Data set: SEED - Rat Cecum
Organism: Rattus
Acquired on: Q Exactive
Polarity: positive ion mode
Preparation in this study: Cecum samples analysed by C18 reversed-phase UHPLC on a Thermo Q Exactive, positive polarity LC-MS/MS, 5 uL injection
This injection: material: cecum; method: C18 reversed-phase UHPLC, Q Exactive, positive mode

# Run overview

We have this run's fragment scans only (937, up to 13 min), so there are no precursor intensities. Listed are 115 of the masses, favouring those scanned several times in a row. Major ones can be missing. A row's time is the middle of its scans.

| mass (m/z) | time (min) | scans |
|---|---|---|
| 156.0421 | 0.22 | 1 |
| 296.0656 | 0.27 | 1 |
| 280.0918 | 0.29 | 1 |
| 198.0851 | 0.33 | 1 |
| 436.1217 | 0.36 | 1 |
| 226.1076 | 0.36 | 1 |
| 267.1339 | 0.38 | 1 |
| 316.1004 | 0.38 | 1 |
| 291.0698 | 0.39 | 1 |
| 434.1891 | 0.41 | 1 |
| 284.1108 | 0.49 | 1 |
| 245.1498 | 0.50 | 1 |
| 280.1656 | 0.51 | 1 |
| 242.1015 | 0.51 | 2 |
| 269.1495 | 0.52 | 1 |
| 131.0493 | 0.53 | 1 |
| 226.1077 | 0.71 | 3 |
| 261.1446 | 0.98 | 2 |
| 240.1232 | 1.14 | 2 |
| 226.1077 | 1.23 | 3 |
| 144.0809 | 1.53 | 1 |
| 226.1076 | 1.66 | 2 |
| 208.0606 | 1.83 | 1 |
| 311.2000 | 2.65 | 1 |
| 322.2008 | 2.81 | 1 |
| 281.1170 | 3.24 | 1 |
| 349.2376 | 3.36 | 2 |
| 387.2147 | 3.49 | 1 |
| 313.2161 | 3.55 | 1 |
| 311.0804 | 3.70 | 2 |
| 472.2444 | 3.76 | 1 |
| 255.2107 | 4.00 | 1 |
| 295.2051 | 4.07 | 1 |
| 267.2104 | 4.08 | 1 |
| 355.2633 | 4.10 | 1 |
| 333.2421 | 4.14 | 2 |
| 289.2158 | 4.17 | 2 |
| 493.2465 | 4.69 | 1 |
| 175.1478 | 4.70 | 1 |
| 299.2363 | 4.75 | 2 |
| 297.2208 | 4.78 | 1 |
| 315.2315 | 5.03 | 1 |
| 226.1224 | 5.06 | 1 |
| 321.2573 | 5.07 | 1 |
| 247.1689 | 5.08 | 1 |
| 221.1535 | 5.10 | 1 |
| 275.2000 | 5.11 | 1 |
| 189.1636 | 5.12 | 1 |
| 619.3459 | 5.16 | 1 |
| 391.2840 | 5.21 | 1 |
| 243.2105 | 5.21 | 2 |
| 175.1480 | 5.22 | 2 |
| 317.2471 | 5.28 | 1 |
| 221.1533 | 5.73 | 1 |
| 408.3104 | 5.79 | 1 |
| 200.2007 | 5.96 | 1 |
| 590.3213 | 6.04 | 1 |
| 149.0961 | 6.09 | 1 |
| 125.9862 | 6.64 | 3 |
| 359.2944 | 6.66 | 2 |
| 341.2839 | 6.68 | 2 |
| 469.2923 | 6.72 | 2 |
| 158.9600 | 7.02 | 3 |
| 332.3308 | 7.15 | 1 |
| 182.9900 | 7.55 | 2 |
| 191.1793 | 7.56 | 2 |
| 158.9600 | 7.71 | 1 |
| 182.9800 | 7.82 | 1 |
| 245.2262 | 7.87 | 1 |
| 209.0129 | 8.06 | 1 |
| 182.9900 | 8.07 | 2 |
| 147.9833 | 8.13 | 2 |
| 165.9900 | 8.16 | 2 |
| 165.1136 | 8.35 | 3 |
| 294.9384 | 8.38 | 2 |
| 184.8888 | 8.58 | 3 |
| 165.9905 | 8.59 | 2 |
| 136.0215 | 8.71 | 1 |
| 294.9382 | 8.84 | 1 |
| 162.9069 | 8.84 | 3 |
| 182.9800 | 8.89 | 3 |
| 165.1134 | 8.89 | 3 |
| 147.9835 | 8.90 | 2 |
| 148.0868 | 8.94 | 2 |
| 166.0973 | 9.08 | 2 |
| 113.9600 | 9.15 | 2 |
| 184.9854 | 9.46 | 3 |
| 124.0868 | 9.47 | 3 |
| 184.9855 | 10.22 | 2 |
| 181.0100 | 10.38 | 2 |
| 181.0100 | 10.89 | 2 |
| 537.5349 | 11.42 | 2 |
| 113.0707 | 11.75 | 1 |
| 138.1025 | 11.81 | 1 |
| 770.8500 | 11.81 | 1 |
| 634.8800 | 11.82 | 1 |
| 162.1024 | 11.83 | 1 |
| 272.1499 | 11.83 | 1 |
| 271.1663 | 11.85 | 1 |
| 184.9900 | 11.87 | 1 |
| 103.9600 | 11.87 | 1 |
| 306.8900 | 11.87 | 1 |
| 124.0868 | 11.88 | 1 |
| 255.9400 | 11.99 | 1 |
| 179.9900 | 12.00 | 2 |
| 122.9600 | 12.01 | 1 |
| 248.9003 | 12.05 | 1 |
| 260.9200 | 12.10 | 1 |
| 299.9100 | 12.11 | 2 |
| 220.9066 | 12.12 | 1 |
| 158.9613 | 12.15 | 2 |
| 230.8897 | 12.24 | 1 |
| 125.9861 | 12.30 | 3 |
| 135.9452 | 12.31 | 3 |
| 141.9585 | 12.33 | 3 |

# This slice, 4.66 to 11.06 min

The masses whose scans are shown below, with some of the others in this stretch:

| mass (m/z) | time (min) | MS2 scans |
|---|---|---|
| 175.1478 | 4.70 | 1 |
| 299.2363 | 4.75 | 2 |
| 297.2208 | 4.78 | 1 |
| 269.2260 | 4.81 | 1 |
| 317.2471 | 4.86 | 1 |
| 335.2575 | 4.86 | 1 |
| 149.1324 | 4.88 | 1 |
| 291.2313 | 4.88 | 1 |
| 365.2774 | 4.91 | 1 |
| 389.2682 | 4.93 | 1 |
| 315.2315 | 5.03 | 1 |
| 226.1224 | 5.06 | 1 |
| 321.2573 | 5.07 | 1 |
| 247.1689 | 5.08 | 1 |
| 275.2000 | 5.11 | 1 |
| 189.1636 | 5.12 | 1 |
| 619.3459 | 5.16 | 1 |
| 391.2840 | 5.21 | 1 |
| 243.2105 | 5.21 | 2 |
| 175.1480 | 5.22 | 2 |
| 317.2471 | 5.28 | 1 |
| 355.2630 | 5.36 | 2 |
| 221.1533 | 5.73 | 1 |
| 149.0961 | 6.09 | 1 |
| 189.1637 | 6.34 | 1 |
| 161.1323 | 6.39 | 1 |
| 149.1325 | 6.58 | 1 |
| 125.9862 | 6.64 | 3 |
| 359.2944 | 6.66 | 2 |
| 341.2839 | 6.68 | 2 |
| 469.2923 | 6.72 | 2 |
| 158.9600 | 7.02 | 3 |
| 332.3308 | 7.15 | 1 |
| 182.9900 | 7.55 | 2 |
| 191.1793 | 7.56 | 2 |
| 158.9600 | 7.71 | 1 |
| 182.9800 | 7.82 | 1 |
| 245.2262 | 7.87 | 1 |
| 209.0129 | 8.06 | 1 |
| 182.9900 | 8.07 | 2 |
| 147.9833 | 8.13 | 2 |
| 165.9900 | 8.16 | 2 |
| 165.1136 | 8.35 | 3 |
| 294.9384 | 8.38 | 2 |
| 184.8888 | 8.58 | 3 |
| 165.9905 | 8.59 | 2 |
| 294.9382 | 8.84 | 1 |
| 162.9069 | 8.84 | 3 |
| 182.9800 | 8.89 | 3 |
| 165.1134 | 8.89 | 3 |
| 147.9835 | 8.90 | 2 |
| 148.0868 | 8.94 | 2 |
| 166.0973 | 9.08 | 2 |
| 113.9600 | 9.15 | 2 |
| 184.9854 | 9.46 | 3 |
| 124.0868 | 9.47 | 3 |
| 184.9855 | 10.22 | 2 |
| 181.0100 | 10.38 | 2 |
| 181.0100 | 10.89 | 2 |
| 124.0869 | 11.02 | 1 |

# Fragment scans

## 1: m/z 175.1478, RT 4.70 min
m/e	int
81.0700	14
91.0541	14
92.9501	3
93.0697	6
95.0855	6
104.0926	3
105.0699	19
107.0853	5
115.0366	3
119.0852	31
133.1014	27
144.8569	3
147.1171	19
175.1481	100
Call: Ion formula C13H19+; adduct and structure open. (p = 1.00).
Peaks:
81.0700: C6H9+
91.0541: C7H7+
93.0697: C7H9+
95.0855: C7H11+
105.0699: C8H9+
107.0853: C8H11+
119.0852: C9H11+
133.1014: C10H13+
147.1171: C11H15+
175.1481: precursor
Ranked candidates for C13H20O [M+H-H2O]+:
2,5,5-trimethyl-1,3,6,7-tetrahydronaphthalen-2-ol, CC1(O)CC=C2C(=CCCC2(C)C)C1: 0.12
CC1=CC2=CC(O)CC(C)(C)C2CC1 (in silico): 0.03
not listed: 0.85

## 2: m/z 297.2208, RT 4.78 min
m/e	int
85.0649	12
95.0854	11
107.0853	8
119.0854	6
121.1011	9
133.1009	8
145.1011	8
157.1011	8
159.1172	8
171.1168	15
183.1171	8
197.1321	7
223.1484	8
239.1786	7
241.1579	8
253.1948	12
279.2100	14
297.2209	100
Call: Ion formula C21H29O+; adduct and structure open. (p = 0.96). Class: Steroids and steroid derivatives.
Peaks:
85.0649: C5H9O+
95.0854: C7H11+
107.0853: C8H11+
119.0854: C9H11+
121.1011: C9H13+
133.1009: C10H13+
145.1011: C11H13+
157.1011: C12H13+
159.1172: C12H15+
171.1168: C13H15+
183.1171: C14H15+
197.1321: C15H17+
223.1484: C17H19+
239.1786: C18H23+
241.1579: C17H21O+
253.1948: C19H25+
279.2100: C21H27+
297.2209: precursor

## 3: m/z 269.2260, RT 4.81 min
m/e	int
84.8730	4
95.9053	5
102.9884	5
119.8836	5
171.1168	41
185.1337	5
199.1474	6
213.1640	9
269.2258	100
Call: Ion formula C20H29+; adduct and structure open. (p = 0.97).
Peaks:
171.1168: C13H15+
199.1474: C15H19+
213.1640: C16H21+
269.2258: precursor

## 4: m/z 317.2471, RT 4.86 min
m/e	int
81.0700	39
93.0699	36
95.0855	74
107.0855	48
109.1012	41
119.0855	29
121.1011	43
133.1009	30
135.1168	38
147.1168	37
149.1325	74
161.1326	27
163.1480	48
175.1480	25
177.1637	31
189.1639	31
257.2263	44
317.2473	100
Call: Ion formula C21H33O2+; adduct and structure open. (p = 1.00).
Peaks:
81.0700: C6H9+
93.0699: C7H9+
95.0855: C7H11+
107.0855: C8H11+
109.1012: C8H13+
119.0855: C9H11+
121.1011: C9H13+
133.1009: C10H13+
135.1168: C10H15+
147.1168: C11H15+
149.1325: C11H17+
161.1326: C12H17+
163.1480: C12H19+
175.1480: C13H19+
177.1637: C13H21+
189.1639: C14H21+
257.2263: C19H29+
317.2473: precursor

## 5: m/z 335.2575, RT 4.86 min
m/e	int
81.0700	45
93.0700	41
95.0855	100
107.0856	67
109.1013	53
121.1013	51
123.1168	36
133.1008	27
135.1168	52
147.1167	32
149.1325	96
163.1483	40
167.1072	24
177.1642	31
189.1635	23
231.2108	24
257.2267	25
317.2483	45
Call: Ion formula C21H35O3+; adduct and structure open. (p = 1.00).
Peaks:
81.0700: C6H9+
93.0700: C7H9+
95.0855: C7H11+
107.0856: C8H11+
109.1013: C8H13+
121.1013: C9H13+
123.1168: C9H15+
133.1008: C10H13+
135.1168: C10H15+
147.1167: C11H15+
149.1325: C11H17+
163.1483: C12H19+
167.1072: C10H15O2+
177.1642: C13H21+
189.1635: C14H21+
231.2108: C17H27+
257.2267: C19H29+
317.2483: C21H33O2+

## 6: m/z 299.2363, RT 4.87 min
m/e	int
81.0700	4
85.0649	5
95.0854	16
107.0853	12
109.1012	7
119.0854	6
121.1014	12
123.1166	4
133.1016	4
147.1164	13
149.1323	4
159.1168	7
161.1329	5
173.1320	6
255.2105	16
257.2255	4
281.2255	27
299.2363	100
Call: Ion formula C21H31O+; adduct and structure open. (p = 1.00). Class: Steroids and steroid derivatives.
Peaks:
81.0700: C6H9+
85.0649: C5H9O+
95.0854: C7H11+
107.0853: C8H11+
109.1012: C8H13+
119.0854: C9H11+
121.1014: C9H13+
123.1166: C9H15+
133.1016: C10H13+
147.1164: C11H15+
149.1323: C11H17+
159.1168: C12H15+
161.1329: C12H17+
173.1320: C13H17+
255.2105: C19H27+
257.2255: C19H29+
281.2255: C21H29+
299.2363: precursor

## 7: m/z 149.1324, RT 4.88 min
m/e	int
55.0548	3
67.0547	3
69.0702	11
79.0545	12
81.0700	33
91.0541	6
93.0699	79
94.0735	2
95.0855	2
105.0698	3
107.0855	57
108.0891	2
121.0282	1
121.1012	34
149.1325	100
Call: Ion formula C11H17+; adduct and structure open. (p = 1.00).
Peaks:
69.0702: C5H9+
79.0545: C6H7+
81.0700: C6H9+
91.0541: C7H7+
93.0699: C7H9+
107.0855: C8H11+
121.1012: C9H13+
149.1325: precursor

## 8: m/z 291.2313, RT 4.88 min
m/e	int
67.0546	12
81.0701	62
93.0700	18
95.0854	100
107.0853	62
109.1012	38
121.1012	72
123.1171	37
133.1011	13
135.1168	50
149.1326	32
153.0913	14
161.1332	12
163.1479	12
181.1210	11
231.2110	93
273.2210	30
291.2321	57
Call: Ion formula C19H31O2+; adduct and structure open. (p = 0.99).
Peaks:
67.0546: C5H7+
81.0701: C6H9+
93.0700: C7H9+
95.0854: C7H11+
107.0853: C8H11+
109.1012: C8H13+
121.1012: C9H13+
123.1171: C9H15+
133.1011: C10H13+
135.1168: C10H15+
149.1326: C11H17+
153.0913: C9H13O2+
161.1332: C12H17+
163.1479: C12H19+
231.2110: C17H27+
273.2210: C19H29O+
291.2321: precursor

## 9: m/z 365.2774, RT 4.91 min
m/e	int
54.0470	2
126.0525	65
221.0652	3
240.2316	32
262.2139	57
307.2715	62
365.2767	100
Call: [M+Na]+ of C19H38N2O3: Lauramidopropyl betaine, CCCCCCCCCCCC(=O)NCCC[N+](C)(C)CC(=O)[O-], or an isomer much like it. (p = 0.94). Class: Carboxylic acids and derivatives.
Peaks:
126.0525: C4H9NNaO2+
240.2316: C15H30NO+
262.2139: C15H29NNaO+
307.2715: C17H36N2NaO+
365.2767: precursor

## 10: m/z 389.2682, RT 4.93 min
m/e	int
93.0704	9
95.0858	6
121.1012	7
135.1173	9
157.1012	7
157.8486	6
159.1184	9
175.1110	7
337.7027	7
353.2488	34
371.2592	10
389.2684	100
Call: Ion formula C24H37O4+; adduct and structure open. (p = 0.99). Class: Steroids and steroid derivatives.
Peaks:
93.0704: C7H9+
95.0858: C7H11+
121.1012: C9H13+
135.1173: C10H15+
157.1012: C12H13+
175.1110: C12H15O+
353.2488: C24H33O2+
371.2592: C24H35O3+
389.2684: precursor

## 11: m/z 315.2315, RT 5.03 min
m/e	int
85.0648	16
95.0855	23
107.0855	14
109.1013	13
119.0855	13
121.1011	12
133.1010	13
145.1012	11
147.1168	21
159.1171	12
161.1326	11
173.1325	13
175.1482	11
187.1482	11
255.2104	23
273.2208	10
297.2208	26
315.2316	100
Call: Ion formula C21H31O2+; adduct and structure open. (p = 1.00). Class: Steroids and steroid derivatives.
Peaks:
85.0648: C5H9O+
95.0855: C7H11+
107.0855: C8H11+
109.1013: C8H13+
119.0855: C9H11+
121.1011: C9H13+
133.1010: C10H13+
145.1012: C11H13+
147.1168: C11H15+
159.1171: C12H15+
161.1326: C12H17+
173.1325: C13H17+
175.1482: C13H19+
187.1482: C14H19+
255.2104: C19H27+
273.2208: C19H29O+
297.2208: C21H29O+
315.2316: precursor

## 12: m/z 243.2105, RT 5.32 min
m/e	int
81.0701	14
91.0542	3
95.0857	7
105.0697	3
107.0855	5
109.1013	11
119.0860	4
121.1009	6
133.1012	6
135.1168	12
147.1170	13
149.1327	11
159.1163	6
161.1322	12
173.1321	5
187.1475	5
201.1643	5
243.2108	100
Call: Ion formula C18H27+; adduct and structure open. (p = 1.00).
Peaks:
81.0701: C6H9+
91.0542: C7H7+
95.0857: C7H11+
105.0697: C8H9+
107.0855: C8H11+
109.1013: C8H13+
119.0860: C9H11+
121.1009: C9H13+
133.1012: C10H13+
135.1168: C10H15+
147.1170: C11H15+
149.1327: C11H17+
159.1163: C12H15+
161.1322: C12H17+
173.1321: C13H17+
187.1475: C14H19+
201.1643: C15H21+
243.2108: precursor

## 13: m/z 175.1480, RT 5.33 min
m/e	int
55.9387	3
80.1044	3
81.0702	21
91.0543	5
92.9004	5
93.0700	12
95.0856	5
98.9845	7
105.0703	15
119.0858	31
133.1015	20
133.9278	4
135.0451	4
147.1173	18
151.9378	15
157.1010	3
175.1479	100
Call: Ion formula C13H19+; adduct and structure open. (p = 1.00).
Peaks:
81.0702: C6H9+
91.0543: C7H7+
93.0700: C7H9+
95.0856: C7H11+
105.0703: C8H9+
119.0858: C9H11+
133.1015: C10H13+
147.1173: C11H15+
175.1479: precursor

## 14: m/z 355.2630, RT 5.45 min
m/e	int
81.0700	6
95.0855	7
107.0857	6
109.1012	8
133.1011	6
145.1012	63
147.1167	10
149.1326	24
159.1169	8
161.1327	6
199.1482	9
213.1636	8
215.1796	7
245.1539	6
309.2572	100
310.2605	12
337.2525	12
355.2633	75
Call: Ion formula C24H35O2+; adduct and structure open. (p = 1.00). Class: Steroids and steroid derivatives.
Peaks:
81.0700: C6H9+
95.0855: C7H11+
107.0857: C8H11+
109.1012: C8H13+
133.1011: C10H13+
145.1012: C11H13+
147.1167: C11H15+
149.1326: C11H17+
159.1169: C12H15+
161.1327: C12H17+
199.1482: C15H19+
213.1636: C16H21+
215.1796: C16H23+
245.1539: C16H21O2+
309.2572: C23H33+
337.2525: C24H33O+
355.2633: precursor

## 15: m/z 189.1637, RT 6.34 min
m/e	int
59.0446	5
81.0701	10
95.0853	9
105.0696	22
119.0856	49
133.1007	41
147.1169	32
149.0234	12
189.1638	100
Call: Ion formula C14H21+; adduct and structure open. (p = 1.00).
Peaks:
81.0701: C6H9+
95.0853: C7H11+
105.0696: C8H9+
119.0856: C9H11+
133.1007: C10H13+
147.1169: C11H15+
189.1638: precursor
Ranked candidates for C14H22O [M+H-H2O]+:
C=C(C)C1CCC2(C)CCC(O)C=C2C1: 0.05
CC1=CC2(C=CC(C)O2)C(C(C)C)CC1: 0.03
7,7-dimethyl-6-methylidenetricyclo[6.2.1.01,5]undecan-3-ol, C=C1C2CC(O)CC23CCC(C3)C1(C)C: 0.03
not listed: 0.89

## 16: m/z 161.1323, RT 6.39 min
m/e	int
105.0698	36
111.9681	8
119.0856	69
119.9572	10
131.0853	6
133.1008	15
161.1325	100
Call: Ion formula C12H17+; adduct and structure open. (p = 1.00).
Peaks:
105.0698: C8H9+
119.0856: C9H11+
131.0853: C10H11+
133.1008: C10H13+
161.1325: precursor

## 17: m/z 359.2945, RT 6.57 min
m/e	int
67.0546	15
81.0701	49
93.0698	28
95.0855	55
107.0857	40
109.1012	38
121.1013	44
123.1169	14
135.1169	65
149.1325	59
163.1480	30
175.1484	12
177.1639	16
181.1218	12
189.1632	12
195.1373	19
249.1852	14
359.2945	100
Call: Putatively Lithocholic acid (C24H40O3, [M+H-H2O]+): CC(CCC(=O)O)C1CCC2C3CCC4CC(O)CCC4(C)C3CCC12C. Compound class: Lipids and lipid-like molecules > Steroids and steroid derivatives.
Peaks:
67.0546: C5H7+
81.0701: C6H9+
93.0698: C7H9+
95.0855: C7H11+
107.0857: C8H11+
109.1012: C8H13+
121.1013: C9H13+
123.1169: C9H15+
135.1169: C10H15+
149.1325: C11H17+
163.1480: C12H19+
175.1484: C13H19+
177.1639: C13H21+
181.1218: C11H17O2+
189.1632: C14H21+
195.1373: C12H19O2+
249.1852: C16H25O2+
359.2945: precursor

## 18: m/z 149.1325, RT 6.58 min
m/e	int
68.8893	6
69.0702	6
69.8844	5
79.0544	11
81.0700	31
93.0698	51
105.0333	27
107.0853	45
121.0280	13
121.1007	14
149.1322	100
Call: Ion formula C11H17+; adduct and structure open. (p = 1.00).
Peaks:
69.0702: C5H9+
79.0544: C6H7+
81.0700: C6H9+
93.0698: C7H9+
107.0853: C8H11+
121.1007: C9H13+
149.1322: precursor

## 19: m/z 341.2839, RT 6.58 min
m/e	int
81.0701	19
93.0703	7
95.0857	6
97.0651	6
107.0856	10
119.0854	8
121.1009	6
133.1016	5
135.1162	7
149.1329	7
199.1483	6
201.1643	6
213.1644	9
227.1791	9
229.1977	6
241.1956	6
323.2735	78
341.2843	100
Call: Appears at about the same time as scan 17, and the two masses fit one molecule, C24H40O3, as [M+H-H2O]+ there and [M+H-2H2O]+ here. So this ion is probably C24H37O+.
Peaks:
81.0701: C6H9+
93.0703: C7H9+
95.0857: C7H11+
97.0651: C6H9O+
107.0856: C8H11+
119.0854: C9H11+
121.1009: C9H13+
133.1016: C10H13+
135.1162: C10H15+
149.1329: C11H17+
199.1483: C15H19+
201.1643: C15H21+
213.1644: C16H21+
227.1791: C17H23+
241.1956: C18H25+
323.2735: C24H35+
341.2843: precursor

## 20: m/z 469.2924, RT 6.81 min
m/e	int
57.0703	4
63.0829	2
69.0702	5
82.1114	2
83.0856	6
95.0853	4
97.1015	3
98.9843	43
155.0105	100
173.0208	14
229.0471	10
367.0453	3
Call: [M+H]+ of LPG O-16:1, C22H45O8P. (p = 0.91).
Peaks:
69.0702: C5H9+
83.0856: C6H11+
98.9843: H4O4P+
155.0105: C3H8O5P+
173.0208: C3H10O6P+
229.0471: C6H14O7P+

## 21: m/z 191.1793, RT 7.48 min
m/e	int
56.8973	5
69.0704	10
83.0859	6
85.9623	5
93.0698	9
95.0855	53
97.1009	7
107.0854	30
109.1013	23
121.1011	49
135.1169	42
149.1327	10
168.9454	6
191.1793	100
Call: Ion formula C14H23+; adduct and structure open. (p = 1.00).
Peaks:
69.0704: C5H9+
83.0859: C6H11+
93.0698: C7H9+
95.0855: C7H11+
97.1009: C7H13+
107.0854: C8H11+
109.1013: C8H13+
121.1011: C9H13+
135.1169: C10H15+
149.1327: C11H17+
191.1793: precursor

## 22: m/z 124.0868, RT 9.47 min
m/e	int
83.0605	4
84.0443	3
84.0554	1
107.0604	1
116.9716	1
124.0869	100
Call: Ion formula C6H10N3+; adduct and structure open. (p = 1.00). Class: Diazines.
Peaks:
83.0605: C4H7N2+
84.0554: C3H6N3+
107.0604: C6H7N2+
124.0869: precursor

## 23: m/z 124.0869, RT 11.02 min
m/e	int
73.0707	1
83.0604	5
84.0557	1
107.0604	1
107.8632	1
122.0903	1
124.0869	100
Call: Ion formula C6H10N3+; adduct and structure open. (p = 1.00).
Peaks:
83.0604: C4H7N2+
84.0557: C3H6N3+
107.0604: C6H7N2+
124.0869: precursor

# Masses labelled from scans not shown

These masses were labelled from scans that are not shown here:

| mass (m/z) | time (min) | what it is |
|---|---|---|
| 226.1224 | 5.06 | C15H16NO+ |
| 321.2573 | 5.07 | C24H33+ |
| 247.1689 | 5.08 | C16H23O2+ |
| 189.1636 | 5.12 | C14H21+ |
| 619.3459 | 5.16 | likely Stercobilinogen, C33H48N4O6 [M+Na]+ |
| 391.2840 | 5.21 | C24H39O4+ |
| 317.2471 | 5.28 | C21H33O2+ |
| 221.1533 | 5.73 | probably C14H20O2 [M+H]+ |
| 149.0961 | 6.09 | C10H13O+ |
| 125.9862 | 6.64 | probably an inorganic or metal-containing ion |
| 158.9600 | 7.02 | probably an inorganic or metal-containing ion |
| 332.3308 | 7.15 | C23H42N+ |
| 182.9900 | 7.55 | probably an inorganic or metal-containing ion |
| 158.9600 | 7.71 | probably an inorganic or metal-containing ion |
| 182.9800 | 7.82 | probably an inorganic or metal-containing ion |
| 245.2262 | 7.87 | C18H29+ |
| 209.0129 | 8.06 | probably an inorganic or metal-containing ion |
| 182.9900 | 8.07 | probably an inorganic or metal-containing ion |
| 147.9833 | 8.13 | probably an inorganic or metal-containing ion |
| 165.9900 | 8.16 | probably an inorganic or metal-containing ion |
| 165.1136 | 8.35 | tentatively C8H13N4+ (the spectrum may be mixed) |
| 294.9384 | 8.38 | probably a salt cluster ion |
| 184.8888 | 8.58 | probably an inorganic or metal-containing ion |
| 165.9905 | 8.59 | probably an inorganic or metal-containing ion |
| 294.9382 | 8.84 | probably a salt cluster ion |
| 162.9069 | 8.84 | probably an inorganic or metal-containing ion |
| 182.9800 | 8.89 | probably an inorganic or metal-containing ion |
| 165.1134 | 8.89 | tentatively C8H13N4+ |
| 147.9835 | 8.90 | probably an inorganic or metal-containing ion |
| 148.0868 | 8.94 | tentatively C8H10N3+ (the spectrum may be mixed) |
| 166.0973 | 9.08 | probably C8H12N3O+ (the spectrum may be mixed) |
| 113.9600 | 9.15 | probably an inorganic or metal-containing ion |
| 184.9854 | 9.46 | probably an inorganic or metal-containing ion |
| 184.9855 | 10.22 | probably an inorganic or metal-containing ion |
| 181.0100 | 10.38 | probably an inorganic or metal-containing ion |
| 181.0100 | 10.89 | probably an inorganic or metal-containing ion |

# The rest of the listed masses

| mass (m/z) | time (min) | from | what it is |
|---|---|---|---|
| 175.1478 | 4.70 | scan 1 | C13H19+ |
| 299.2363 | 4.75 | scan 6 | C21H31O+ |
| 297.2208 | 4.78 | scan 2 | C21H29O+ |
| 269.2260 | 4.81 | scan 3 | C20H29+ |
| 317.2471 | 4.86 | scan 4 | C21H33O2+ |
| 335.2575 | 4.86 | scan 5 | C21H35O3+ |
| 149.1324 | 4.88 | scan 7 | C11H17+ |
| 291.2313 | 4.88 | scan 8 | C19H31O2+ |
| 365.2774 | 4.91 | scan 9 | Lauramidopropyl betaine or an isomer, C19H38N2O3 [M+Na]+, usually a lab contaminant |
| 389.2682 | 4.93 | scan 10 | C24H37O4+ |
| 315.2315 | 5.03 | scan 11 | C21H31O2+ |
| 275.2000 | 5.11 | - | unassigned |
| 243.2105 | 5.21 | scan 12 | C18H27+ |
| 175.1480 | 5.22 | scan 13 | C13H19+ |
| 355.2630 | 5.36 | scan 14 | C24H35O2+ |
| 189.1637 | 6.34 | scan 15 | C14H21+ |
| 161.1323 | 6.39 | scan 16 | C12H17+ |
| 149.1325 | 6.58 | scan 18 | C11H17+ |
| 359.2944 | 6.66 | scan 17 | putatively Lithocholic acid, C24H40O3 [M+H-H2O]+ |
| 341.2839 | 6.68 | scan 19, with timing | probably [M+H-2H2O]+ of the molecule that gives 359.2944 (putatively Lithocholic acid) |
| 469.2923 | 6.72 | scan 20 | LPG O-16:1, C22H45O8P [M+H]+ |
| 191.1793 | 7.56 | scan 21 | C14H23+ |
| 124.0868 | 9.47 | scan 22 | C6H10N3+ |
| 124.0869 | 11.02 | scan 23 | C6H10N3+ |

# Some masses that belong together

- At 6.66 min, 2 masses probably come from one molecule, putatively Lithocholic acid (C24H40O3): 359.2944 [M+H-H2O]+ and 341.2839 [M+H-2H2O]+.